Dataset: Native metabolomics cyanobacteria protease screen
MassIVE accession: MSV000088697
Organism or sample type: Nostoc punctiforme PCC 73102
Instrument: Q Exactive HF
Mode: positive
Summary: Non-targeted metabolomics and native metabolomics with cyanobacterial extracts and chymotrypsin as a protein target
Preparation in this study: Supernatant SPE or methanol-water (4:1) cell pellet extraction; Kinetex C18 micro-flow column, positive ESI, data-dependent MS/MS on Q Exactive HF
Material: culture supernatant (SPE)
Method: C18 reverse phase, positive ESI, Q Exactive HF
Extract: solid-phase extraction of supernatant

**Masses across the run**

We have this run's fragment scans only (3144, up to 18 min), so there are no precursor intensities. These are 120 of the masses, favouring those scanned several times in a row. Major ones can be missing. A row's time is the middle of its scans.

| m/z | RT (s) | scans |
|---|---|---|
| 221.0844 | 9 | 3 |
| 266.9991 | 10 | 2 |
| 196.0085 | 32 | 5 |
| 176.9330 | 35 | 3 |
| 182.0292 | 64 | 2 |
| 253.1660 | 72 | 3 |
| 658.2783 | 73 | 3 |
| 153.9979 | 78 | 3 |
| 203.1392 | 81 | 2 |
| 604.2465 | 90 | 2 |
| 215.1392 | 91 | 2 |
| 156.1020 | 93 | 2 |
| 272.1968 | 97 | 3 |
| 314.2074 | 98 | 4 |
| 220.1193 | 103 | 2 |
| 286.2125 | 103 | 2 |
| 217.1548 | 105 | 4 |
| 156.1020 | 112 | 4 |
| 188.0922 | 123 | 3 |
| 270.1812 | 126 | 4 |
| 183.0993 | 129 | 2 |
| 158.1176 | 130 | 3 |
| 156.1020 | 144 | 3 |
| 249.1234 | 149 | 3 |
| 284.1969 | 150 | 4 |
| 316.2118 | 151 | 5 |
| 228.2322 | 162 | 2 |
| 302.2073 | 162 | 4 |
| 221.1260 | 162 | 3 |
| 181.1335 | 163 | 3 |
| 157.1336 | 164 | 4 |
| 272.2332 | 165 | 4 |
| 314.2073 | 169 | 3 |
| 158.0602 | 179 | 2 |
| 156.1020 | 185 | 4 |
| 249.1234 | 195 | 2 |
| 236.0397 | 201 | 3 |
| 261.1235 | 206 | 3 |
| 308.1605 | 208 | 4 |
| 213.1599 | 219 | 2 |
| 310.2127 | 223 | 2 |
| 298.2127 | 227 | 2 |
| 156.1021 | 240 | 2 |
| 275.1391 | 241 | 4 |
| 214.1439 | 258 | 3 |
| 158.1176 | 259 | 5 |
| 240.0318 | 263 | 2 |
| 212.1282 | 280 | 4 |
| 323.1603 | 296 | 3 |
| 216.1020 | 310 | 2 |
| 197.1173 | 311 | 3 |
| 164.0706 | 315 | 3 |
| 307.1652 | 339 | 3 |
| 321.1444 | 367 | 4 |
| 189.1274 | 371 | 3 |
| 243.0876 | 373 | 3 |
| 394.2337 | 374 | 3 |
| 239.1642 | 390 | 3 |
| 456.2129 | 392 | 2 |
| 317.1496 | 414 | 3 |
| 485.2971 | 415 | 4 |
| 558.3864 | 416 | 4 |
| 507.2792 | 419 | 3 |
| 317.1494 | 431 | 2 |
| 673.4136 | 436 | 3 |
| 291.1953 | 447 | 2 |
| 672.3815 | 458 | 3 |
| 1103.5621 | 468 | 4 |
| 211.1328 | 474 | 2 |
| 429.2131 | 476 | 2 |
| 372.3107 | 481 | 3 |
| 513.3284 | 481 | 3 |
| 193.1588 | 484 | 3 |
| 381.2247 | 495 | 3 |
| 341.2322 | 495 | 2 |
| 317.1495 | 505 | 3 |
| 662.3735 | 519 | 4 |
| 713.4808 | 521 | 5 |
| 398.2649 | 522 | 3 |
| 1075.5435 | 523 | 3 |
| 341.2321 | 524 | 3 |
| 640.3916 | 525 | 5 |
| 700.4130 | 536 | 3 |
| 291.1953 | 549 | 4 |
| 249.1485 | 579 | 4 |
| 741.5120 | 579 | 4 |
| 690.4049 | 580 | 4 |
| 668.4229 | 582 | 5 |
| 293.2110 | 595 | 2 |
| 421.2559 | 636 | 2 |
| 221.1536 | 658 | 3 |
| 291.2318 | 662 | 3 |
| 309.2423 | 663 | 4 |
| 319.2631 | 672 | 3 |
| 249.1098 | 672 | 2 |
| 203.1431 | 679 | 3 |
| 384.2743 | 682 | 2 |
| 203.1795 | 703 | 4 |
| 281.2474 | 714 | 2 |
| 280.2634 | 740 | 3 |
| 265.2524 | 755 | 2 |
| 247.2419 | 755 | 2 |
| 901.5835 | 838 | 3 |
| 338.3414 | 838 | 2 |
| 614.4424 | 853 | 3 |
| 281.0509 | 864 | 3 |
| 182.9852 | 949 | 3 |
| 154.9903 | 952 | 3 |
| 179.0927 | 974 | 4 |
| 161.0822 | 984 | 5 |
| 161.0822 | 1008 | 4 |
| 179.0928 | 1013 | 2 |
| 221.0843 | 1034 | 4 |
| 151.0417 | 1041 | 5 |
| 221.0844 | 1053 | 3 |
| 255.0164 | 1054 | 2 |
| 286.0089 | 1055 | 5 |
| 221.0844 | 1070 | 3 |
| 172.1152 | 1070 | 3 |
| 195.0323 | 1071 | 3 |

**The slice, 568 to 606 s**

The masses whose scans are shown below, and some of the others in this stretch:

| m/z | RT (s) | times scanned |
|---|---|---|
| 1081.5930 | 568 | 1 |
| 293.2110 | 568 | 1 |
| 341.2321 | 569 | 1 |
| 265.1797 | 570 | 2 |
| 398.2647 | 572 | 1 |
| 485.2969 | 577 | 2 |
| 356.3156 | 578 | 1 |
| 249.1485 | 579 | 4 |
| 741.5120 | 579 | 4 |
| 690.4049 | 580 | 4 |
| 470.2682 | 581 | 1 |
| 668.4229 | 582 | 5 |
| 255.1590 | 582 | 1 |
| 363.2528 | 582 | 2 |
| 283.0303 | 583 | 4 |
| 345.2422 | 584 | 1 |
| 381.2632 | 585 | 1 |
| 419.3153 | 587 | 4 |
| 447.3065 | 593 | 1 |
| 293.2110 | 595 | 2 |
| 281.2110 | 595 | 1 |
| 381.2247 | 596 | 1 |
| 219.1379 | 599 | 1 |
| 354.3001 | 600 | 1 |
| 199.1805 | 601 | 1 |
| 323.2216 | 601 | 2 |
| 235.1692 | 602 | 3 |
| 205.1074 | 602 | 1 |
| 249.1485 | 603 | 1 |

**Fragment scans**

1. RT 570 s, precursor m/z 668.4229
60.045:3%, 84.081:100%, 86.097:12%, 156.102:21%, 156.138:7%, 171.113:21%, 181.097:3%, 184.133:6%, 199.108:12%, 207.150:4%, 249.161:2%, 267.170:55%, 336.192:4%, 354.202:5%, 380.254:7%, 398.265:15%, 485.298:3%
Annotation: Small ions: 171.113 C8H15N2O2+, 156.138 C9H18NO+, 156.102 C8H14NO2+, 86.097 C5H12N+, 84.081 C5H10N+. Possible markers: 84.081 (lysine or pipecolate immonium). Tentative formulas, best first: C33H58N5O9+ 0.26. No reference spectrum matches.

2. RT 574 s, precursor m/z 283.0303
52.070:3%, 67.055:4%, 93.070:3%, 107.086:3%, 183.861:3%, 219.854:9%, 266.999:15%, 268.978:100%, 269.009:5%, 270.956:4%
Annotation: Likely inorganic or metal-containing ion.

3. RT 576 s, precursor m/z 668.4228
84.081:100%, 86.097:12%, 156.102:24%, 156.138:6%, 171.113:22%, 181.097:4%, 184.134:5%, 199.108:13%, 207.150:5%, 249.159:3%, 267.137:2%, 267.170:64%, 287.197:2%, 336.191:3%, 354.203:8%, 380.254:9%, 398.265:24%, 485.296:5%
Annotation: Small ions: 156.102 C8H14NO2+, 86.097 C5H12N+, 84.081 C5H10N+. Possible markers: 84.081 (lysine or pipecolate immonium). No formula scored well. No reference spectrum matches.

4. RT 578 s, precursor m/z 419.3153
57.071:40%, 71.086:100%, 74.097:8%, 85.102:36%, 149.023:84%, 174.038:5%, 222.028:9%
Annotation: Small ions: 149.023 C8H5O3+, 85.102 C6H13+. Possible markers: 149.023 (phthalate). No formula scored well. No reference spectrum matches.

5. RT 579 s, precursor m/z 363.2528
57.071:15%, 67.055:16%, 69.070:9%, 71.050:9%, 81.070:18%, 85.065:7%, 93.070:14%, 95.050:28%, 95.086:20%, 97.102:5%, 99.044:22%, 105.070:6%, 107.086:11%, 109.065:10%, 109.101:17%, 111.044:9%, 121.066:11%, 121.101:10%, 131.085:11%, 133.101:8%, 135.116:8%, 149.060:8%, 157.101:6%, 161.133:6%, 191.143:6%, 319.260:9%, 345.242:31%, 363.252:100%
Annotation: The ion is C22H35O4+.
Possible structures for C22H36O5 [M+H-H2O]+ (probability):
  Limaprost, CCCCC(C)CC(O)C=CC1C(O)CC(=O)C1CCCCC=CC(=O)O 0.17
  none of these 0.83
Peak formulas, by exact mass:
  363.252 C22H35O4+ precursor
  191.143 C13H19O+
  161.133 C12H17+
  157.101 C12H13+
  149.060 C9H9O2+
  135.116 C10H15+
  133.101 C10H13+
  131.085 C10H11+
  121.101 C9H13+
  121.066 C8H9O+
  111.044 C6H7O2+
  109.101 C8H13+
  109.065 C7H9O+
  107.086 C8H11+
  105.070 C8H9+
  99.044 C5H7O2+
  97.102 C7H13+
  95.086 C7H11+
  95.050 C6H7O+
  93.070 C7H9+
  85.065 C5H9O+
  81.070 C6H9+
  71.050 C4H7O+
  69.070 C5H9+
  67.055 C5H7+
  57.071 C4H9+

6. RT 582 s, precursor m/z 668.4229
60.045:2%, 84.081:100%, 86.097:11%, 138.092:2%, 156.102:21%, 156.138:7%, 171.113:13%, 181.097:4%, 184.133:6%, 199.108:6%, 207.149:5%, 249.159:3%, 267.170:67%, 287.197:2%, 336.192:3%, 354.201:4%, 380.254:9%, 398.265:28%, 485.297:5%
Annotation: Small ions: 171.113 C8H15N2O2+, 156.138 C9H18NO+, 156.102 C8H14NO2+, 86.097 C5H12N+, 84.081 C5H10N+. Possible markers: 84.081 (lysine or pipecolate immonium). Tentative formulas, best first: C33H58N5O9+ 0.25. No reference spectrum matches.

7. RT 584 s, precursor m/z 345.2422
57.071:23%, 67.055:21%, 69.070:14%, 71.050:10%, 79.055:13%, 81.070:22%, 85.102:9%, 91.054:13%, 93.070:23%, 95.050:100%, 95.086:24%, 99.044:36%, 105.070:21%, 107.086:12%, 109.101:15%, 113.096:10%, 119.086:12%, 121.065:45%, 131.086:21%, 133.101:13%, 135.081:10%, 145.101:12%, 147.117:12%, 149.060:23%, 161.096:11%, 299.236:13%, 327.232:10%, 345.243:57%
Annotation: The ion is C22H33O3+.
Peak formulas, by exact mass:
  345.243 C22H33O3+ precursor
  327.232 C22H31O2+
  161.096 C11H13O+
  149.060 C9H9O2+
  147.117 C11H15+
  145.101 C11H13+
  135.081 C9H11O+
  133.101 C10H13+
  131.086 C10H11+
  121.065 C8H9O+
  119.086 C9H11+
  113.096 C7H13O+
  109.101 C8H13+
  107.086 C8H11+
  105.070 C8H9+
  99.044 C5H7O2+
  95.086 C7H11+
  95.050 C6H7O+
  93.070 C7H9+
  91.054 C7H7+
  85.102 C6H13+
  81.070 C6H9+
  79.055 C6H7+
  71.050 C4H7O+
  69.070 C5H9+
  67.055 C5H7+
  57.071 C4H9+

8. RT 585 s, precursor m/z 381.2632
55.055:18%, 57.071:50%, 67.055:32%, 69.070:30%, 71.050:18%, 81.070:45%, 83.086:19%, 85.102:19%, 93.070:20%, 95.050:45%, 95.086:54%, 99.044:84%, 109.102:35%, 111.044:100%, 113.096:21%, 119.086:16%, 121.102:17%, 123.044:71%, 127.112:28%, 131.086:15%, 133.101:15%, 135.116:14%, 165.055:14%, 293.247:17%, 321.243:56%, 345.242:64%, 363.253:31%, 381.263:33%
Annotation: The ion is C22H37O5+.
Peak formulas, by exact mass:
  381.263 C22H37O5+ precursor
  363.253 C22H35O4+
  345.242 C22H33O3+
  321.243 C20H33O3+
  293.247 C19H33O2+
  165.055 C9H9O3+
  135.116 C10H15+
  133.101 C10H13+
  131.086 C10H11+
  127.112 C8H15O+
  123.044 C7H7O2+
  121.102 C9H13+
  119.086 C9H11+
  113.096 C7H13O+
  111.044 C6H7O2+
  109.102 C8H13+
  99.044 C5H7O2+
  95.086 C7H11+
  95.050 C6H7O+
  93.070 C7H9+
  85.102 C6H13+
  83.086 C6H11+
  81.070 C6H9+
  71.050 C4H7O+
  69.070 C5H9+
  67.055 C5H7+
  57.071 C4H9+
  55.055 C4H7+

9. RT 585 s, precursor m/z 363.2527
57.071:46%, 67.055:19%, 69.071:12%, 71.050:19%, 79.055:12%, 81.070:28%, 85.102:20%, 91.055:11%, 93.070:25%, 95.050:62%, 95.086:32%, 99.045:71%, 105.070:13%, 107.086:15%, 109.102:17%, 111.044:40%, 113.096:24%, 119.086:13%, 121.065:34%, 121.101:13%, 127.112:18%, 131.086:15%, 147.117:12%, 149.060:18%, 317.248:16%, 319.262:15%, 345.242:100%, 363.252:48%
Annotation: The ion is C22H35O4+.
Peak formulas, by exact mass:
  363.252 C22H35O4+ precursor
  345.242 C22H33O3+
  317.248 C21H33O2+
  149.060 C9H9O2+
  147.117 C11H15+
  131.086 C10H11+
  127.112 C8H15O+
  121.101 C9H13+
  121.065 C8H9O+
  119.086 C9H11+
  113.096 C7H13O+
  111.044 C6H7O2+
  109.102 C8H13+
  107.086 C8H11+
  105.070 C8H9+
  99.045 C5H7O2+
  95.086 C7H11+
  95.050 C6H7O+
  93.070 C7H9+
  91.055 C7H7+
  85.102 C6H13+
  81.070 C6H9+
  79.055 C6H7+
  71.050 C4H7O+
  69.071 C5H9+
  67.055 C5H7+
  57.071 C4H9+

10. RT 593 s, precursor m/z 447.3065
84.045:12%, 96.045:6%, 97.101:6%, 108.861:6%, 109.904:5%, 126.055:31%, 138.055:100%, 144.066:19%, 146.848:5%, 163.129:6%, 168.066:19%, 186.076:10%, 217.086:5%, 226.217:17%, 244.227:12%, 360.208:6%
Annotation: Likely formula C22H42N2O7 ([M+H]+, ion C22H43N2O7+).
Peak formulas, by exact mass:
  244.227 C14H30NO2+
  226.217 C14H28NO+
  217.086 C13H13O3+
  186.076 C8H12NO4+
  168.066 C8H10NO3+
  144.066 C6H10NO3+
  138.055 C7H8NO2+
  126.055 C6H8NO2+
  97.101 C7H13+
  96.045 C5H6NO+
  84.045 C4H6NO+

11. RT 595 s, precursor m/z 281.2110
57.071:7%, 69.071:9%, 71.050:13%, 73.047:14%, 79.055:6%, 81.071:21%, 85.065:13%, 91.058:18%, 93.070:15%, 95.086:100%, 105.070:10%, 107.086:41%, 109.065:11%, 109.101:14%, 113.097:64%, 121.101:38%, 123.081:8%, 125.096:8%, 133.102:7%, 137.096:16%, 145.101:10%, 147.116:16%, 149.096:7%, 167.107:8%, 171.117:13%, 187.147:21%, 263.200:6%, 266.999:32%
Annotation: Likely formula C17H28O3 ([M+H]+, ion C17H29O3+).
Peak formulas, by exact mass:
  263.200 C17H27O2+
  167.107 C10H15O2+
  149.096 C10H13O+
  147.116 C11H15+
  145.101 C11H13+
  137.096 C9H13O+
  133.102 C10H13+
  125.096 C8H13O+
  123.081 C8H11O+
  121.101 C9H13+
  113.097 C7H13O+
  109.101 C8H13+
  109.065 C7H9O+
  107.086 C8H11+
  105.070 C8H9+
  95.086 C7H11+
  93.070 C7H9+
  85.065 C5H9O+
  81.071 C6H9+
  79.055 C6H7+
  71.050 C4H7O+
  69.071 C5H9+
  57.071 C4H9+

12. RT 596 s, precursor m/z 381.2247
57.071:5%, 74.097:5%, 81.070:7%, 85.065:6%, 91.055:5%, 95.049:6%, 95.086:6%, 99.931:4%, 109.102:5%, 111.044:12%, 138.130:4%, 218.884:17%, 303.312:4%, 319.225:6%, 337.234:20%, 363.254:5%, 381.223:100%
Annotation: Small ions: 111.044 C6H7O2+, 109.102 C8H13+, 95.086 C7H11+, 95.049 C6H7O+, 85.065 C5H9O+, 81.070 C6H9+, 74.097 C4H12N+. No formula scored well. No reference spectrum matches.

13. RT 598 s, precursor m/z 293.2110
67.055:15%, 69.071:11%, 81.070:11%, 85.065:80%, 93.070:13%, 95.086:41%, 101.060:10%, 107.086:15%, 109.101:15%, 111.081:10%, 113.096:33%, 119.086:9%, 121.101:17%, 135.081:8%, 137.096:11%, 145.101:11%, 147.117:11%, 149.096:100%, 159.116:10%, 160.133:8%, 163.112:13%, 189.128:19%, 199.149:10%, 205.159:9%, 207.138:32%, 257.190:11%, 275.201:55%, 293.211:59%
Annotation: The ion is C18H29O3+.
Peak formulas, by exact mass:
  293.211 C18H29O3+ precursor
  275.201 C18H27O2+
  257.190 C18H25O+
  207.138 C13H19O2+
  205.159 C14H21O+
  199.149 C15H19+
  189.128 C13H17O+
  163.112 C11H15O+
  159.116 C12H15+
  149.096 C10H13O+
  147.117 C11H15+
  145.101 C11H13+
  137.096 C9H13O+
  135.081 C9H11O+
  121.101 C9H13+
  119.086 C9H11+
  113.096 C7H13O+
  111.081 C7H11O+
  109.101 C8H13+
  107.086 C8H11+
  101.060 C5H9O2+
  95.086 C7H11+
  93.070 C7H9+
  85.065 C5H9O+
  81.070 C6H9+
  69.071 C5H9+
  67.055 C5H7+

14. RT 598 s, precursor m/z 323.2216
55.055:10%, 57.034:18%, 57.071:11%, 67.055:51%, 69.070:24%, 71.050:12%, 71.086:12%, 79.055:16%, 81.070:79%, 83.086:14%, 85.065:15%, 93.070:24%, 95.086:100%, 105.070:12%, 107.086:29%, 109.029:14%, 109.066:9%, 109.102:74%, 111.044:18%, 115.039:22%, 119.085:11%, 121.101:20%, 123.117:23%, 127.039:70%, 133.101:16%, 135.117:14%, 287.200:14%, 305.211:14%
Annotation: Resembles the [M+H-H2O]+ spectrum of FA 18:2;O (m/z 279.2319); the precursor differs by +CO2. Ion formula C19H31O4+. Most simply a carboxyl group added, position undetermined. The link is tentative.
Peak formulas, by exact mass:
  305.211 C19H29O3+
  135.117 C10H15+
  133.101 C10H13+
  127.039 C6H7O3+
  123.117 C9H15+
  121.101 C9H13+
  119.085 C9H11+
  115.039 C5H7O3+
  111.044 C6H7O2+
  109.102 C8H13+
  107.086 C8H11+
  105.070 C8H9+
  95.086 C7H11+
  93.070 C7H9+
  85.065 C5H9O+
  83.086 C6H11+
  81.070 C6H9+
  79.055 C6H7+
  71.086 C5H11+
  71.050 C4H7O+
  69.070 C5H9+
  67.055 C5H7+
  57.071 C4H9+
  55.055 C4H7+

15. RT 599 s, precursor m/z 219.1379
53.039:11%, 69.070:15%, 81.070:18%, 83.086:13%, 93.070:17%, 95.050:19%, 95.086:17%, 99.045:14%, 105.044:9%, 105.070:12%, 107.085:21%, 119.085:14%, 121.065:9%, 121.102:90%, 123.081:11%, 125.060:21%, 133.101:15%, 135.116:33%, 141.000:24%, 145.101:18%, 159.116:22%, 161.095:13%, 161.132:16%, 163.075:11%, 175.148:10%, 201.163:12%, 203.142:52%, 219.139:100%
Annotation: The ion is C14H19O2+.
Peak formulas, by exact mass:
  219.139 C14H19O2+ precursor
  175.148 C13H19+
  163.075 C10H11O2+
  161.132 C12H17+
  159.116 C12H15+
  145.101 C11H13+
  135.116 C10H15+
  133.101 C10H13+
  125.060 C7H9O2+
  123.081 C8H11O+
  121.102 C9H13+
  121.065 C8H9O+
  119.085 C9H11+
  107.085 C8H11+
  105.070 C8H9+
  99.045 C5H7O2+
  95.086 C7H11+
  95.050 C6H7O+
  93.070 C7H9+
  83.086 C6H11+
  81.070 C6H9+
  69.070 C5H9+
  53.039 C4H5+

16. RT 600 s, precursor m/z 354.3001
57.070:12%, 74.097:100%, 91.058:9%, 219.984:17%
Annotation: The ion is C21H40NO3+.
Peak formulas, by exact mass:
  74.097 C4H12N+
  57.070 C4H9+

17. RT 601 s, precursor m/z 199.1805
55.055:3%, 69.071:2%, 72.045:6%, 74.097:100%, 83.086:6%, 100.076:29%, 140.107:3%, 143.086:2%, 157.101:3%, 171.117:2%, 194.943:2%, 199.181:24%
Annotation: Likely formula C11H22N2O ([M+H]+, ion C11H23N2O+).
Possible structures for C11H22N2O [M+H]+ (probability):
  3-cyclohexyl-1,1-diethylurea, CCN(CC)C(=O)NC1CCCCC1 0.20
  none of these 0.80
Peak formulas, by exact mass:
  199.181 C11H23N2O+ precursor
  100.076 C5H10NO+
  83.086 C6H11+
  74.097 C4H12N+
  72.045 C3H6NO+

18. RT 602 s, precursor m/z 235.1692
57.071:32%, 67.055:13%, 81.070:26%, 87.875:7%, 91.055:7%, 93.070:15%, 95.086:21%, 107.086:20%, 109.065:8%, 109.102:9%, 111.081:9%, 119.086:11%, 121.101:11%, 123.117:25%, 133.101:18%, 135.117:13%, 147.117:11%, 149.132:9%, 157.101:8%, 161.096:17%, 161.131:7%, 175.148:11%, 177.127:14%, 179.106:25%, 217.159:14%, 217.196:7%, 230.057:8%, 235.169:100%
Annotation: Likely formula C15H22O2 ([M+H]+, ion C15H23O2+).
Possible structures for C15H22O2 [M+H]+ (probability):
  3,5-Ditert-butyl-4-hydroxybenzaldehyde, CC(C)(C)c1cc(C=O)cc(C(C)(C)C)c1O 0.10
  3,5-Di-tert-butylsalicylaldehyde, CC(C)(C)c1cc(C=O)c(O)c(C(C)(C)C)c1 0.10
  3,5-Di-tert-butylbenzoic acid, CC(C)(C)c1cc(C(=O)O)cc(C(C)(C)C)c1 0.04
  none of these 0.76
Peak formulas, by exact mass:
  235.169 C15H23O2+ precursor
  217.159 C15H21O+
  179.106 C11H15O2+
  177.127 C12H17O+
  175.148 C13H19+
  161.096 C11H13O+
  157.101 C12H13+
  149.132 C11H17+
  147.117 C11H15+
  135.117 C10H15+
  133.101 C10H13+
  123.117 C9H15+
  121.101 C9H13+
  119.086 C9H11+
  111.081 C7H11O+
  109.102 C8H13+
  109.065 C7H9O+
  107.086 C8H11+
  95.086 C7H11+
  93.070 C7H9+
  91.055 C7H7+
  81.070 C6H9+
  67.055 C5H7+
  57.071 C4H9+

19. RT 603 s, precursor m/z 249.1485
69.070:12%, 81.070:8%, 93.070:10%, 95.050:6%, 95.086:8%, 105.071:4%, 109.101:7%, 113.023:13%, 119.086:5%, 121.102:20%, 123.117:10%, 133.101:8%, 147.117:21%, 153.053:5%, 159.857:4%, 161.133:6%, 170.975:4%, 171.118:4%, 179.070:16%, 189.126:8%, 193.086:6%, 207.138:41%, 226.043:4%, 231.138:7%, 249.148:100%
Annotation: The ion is C15H21O3+.
Peak formulas, by exact mass:
  249.148 C15H21O3+ precursor
  231.138 C15H19O2+
  207.138 C13H19O2+
  193.086 C11H13O3+
  179.070 C10H11O3+
  171.118 C13H15+
  161.133 C12H17+
  147.117 C11H15+
  133.101 C10H13+
  123.117 C9H15+
  121.102 C9H13+
  119.086 C9H11+
  113.023 C5H5O3+
  109.101 C8H13+
  105.071 C8H9+
  95.086 C7H11+
  95.050 C6H7O+
  93.070 C7H9+
  81.070 C6H9+
  69.070 C5H9+

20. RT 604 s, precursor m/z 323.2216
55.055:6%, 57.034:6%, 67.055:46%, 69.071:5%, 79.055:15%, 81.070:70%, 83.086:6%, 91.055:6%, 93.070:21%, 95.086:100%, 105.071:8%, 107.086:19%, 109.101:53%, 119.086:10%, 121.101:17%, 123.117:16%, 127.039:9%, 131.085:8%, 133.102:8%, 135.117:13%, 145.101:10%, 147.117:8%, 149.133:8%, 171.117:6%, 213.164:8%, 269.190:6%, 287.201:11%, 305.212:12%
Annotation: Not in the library, but it fragments like MG 18:3 offset by -30.0470 = -C2H6. Formula C19H30O4, [M+H]+. The link is tentative.
Peak formulas, by exact mass:
  213.164 C16H21+
  171.117 C13H15+
  149.133 C11H17+
  147.117 C11H15+
  145.101 C11H13+
  135.117 C10H15+
  133.102 C10H13+
  131.085 C10H11+
  123.117 C9H15+
  121.101 C9H13+
  119.086 C9H11+
  109.101 C8H13+
  107.086 C8H11+
  105.071 C8H9+
  95.086 C7H11+
  93.070 C7H9+
  91.055 C7H7+
  83.086 C6H11+
  81.070 C6H9+
  79.055 C6H7+
  69.071 C5H9+
  67.055 C5H7+
  57.034 C3H5O+
  55.055 C4H7+

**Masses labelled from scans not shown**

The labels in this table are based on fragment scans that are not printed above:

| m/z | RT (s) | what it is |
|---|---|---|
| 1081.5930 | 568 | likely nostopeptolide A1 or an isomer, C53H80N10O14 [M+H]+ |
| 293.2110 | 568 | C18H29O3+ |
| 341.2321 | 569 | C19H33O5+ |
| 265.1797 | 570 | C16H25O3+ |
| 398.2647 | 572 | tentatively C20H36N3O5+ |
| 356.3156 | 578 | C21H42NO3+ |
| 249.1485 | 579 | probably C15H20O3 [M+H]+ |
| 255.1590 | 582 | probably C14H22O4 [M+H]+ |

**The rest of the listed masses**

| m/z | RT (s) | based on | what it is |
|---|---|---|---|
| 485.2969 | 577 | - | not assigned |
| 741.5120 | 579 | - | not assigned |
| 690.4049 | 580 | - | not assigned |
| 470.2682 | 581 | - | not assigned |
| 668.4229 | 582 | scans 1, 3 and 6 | not assigned |
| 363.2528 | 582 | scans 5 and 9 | C22H35O4+ |
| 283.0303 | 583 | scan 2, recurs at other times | probably an inorganic or metal-containing ion (perhaps background, or a peak's tail) |
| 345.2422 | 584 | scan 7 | C22H33O3+ |
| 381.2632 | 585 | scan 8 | C22H37O5+ |
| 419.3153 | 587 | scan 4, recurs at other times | not assigned (perhaps background, or a peak's tail) |
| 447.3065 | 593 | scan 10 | probably C22H42N2O7 [M+H]+ |
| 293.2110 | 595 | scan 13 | C18H29O3+ |
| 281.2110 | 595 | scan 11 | probably C17H28O3 [M+H]+ |
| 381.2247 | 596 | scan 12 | not assigned |
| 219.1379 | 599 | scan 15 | C14H19O2+ |
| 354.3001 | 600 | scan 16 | C21H40NO3+ |
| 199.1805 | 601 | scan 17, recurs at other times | probably C11H22N2O [M+H]+ (perhaps background, or a peak's tail) |
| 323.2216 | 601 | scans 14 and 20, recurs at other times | probably C19H30O4 [M+H]+ (perhaps background, or a peak's tail) |
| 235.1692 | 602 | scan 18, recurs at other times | probably C15H22O2 [M+H]+ (perhaps background, or a peak's tail) |
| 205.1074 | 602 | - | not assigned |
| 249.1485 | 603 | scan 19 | C15H21O3+ |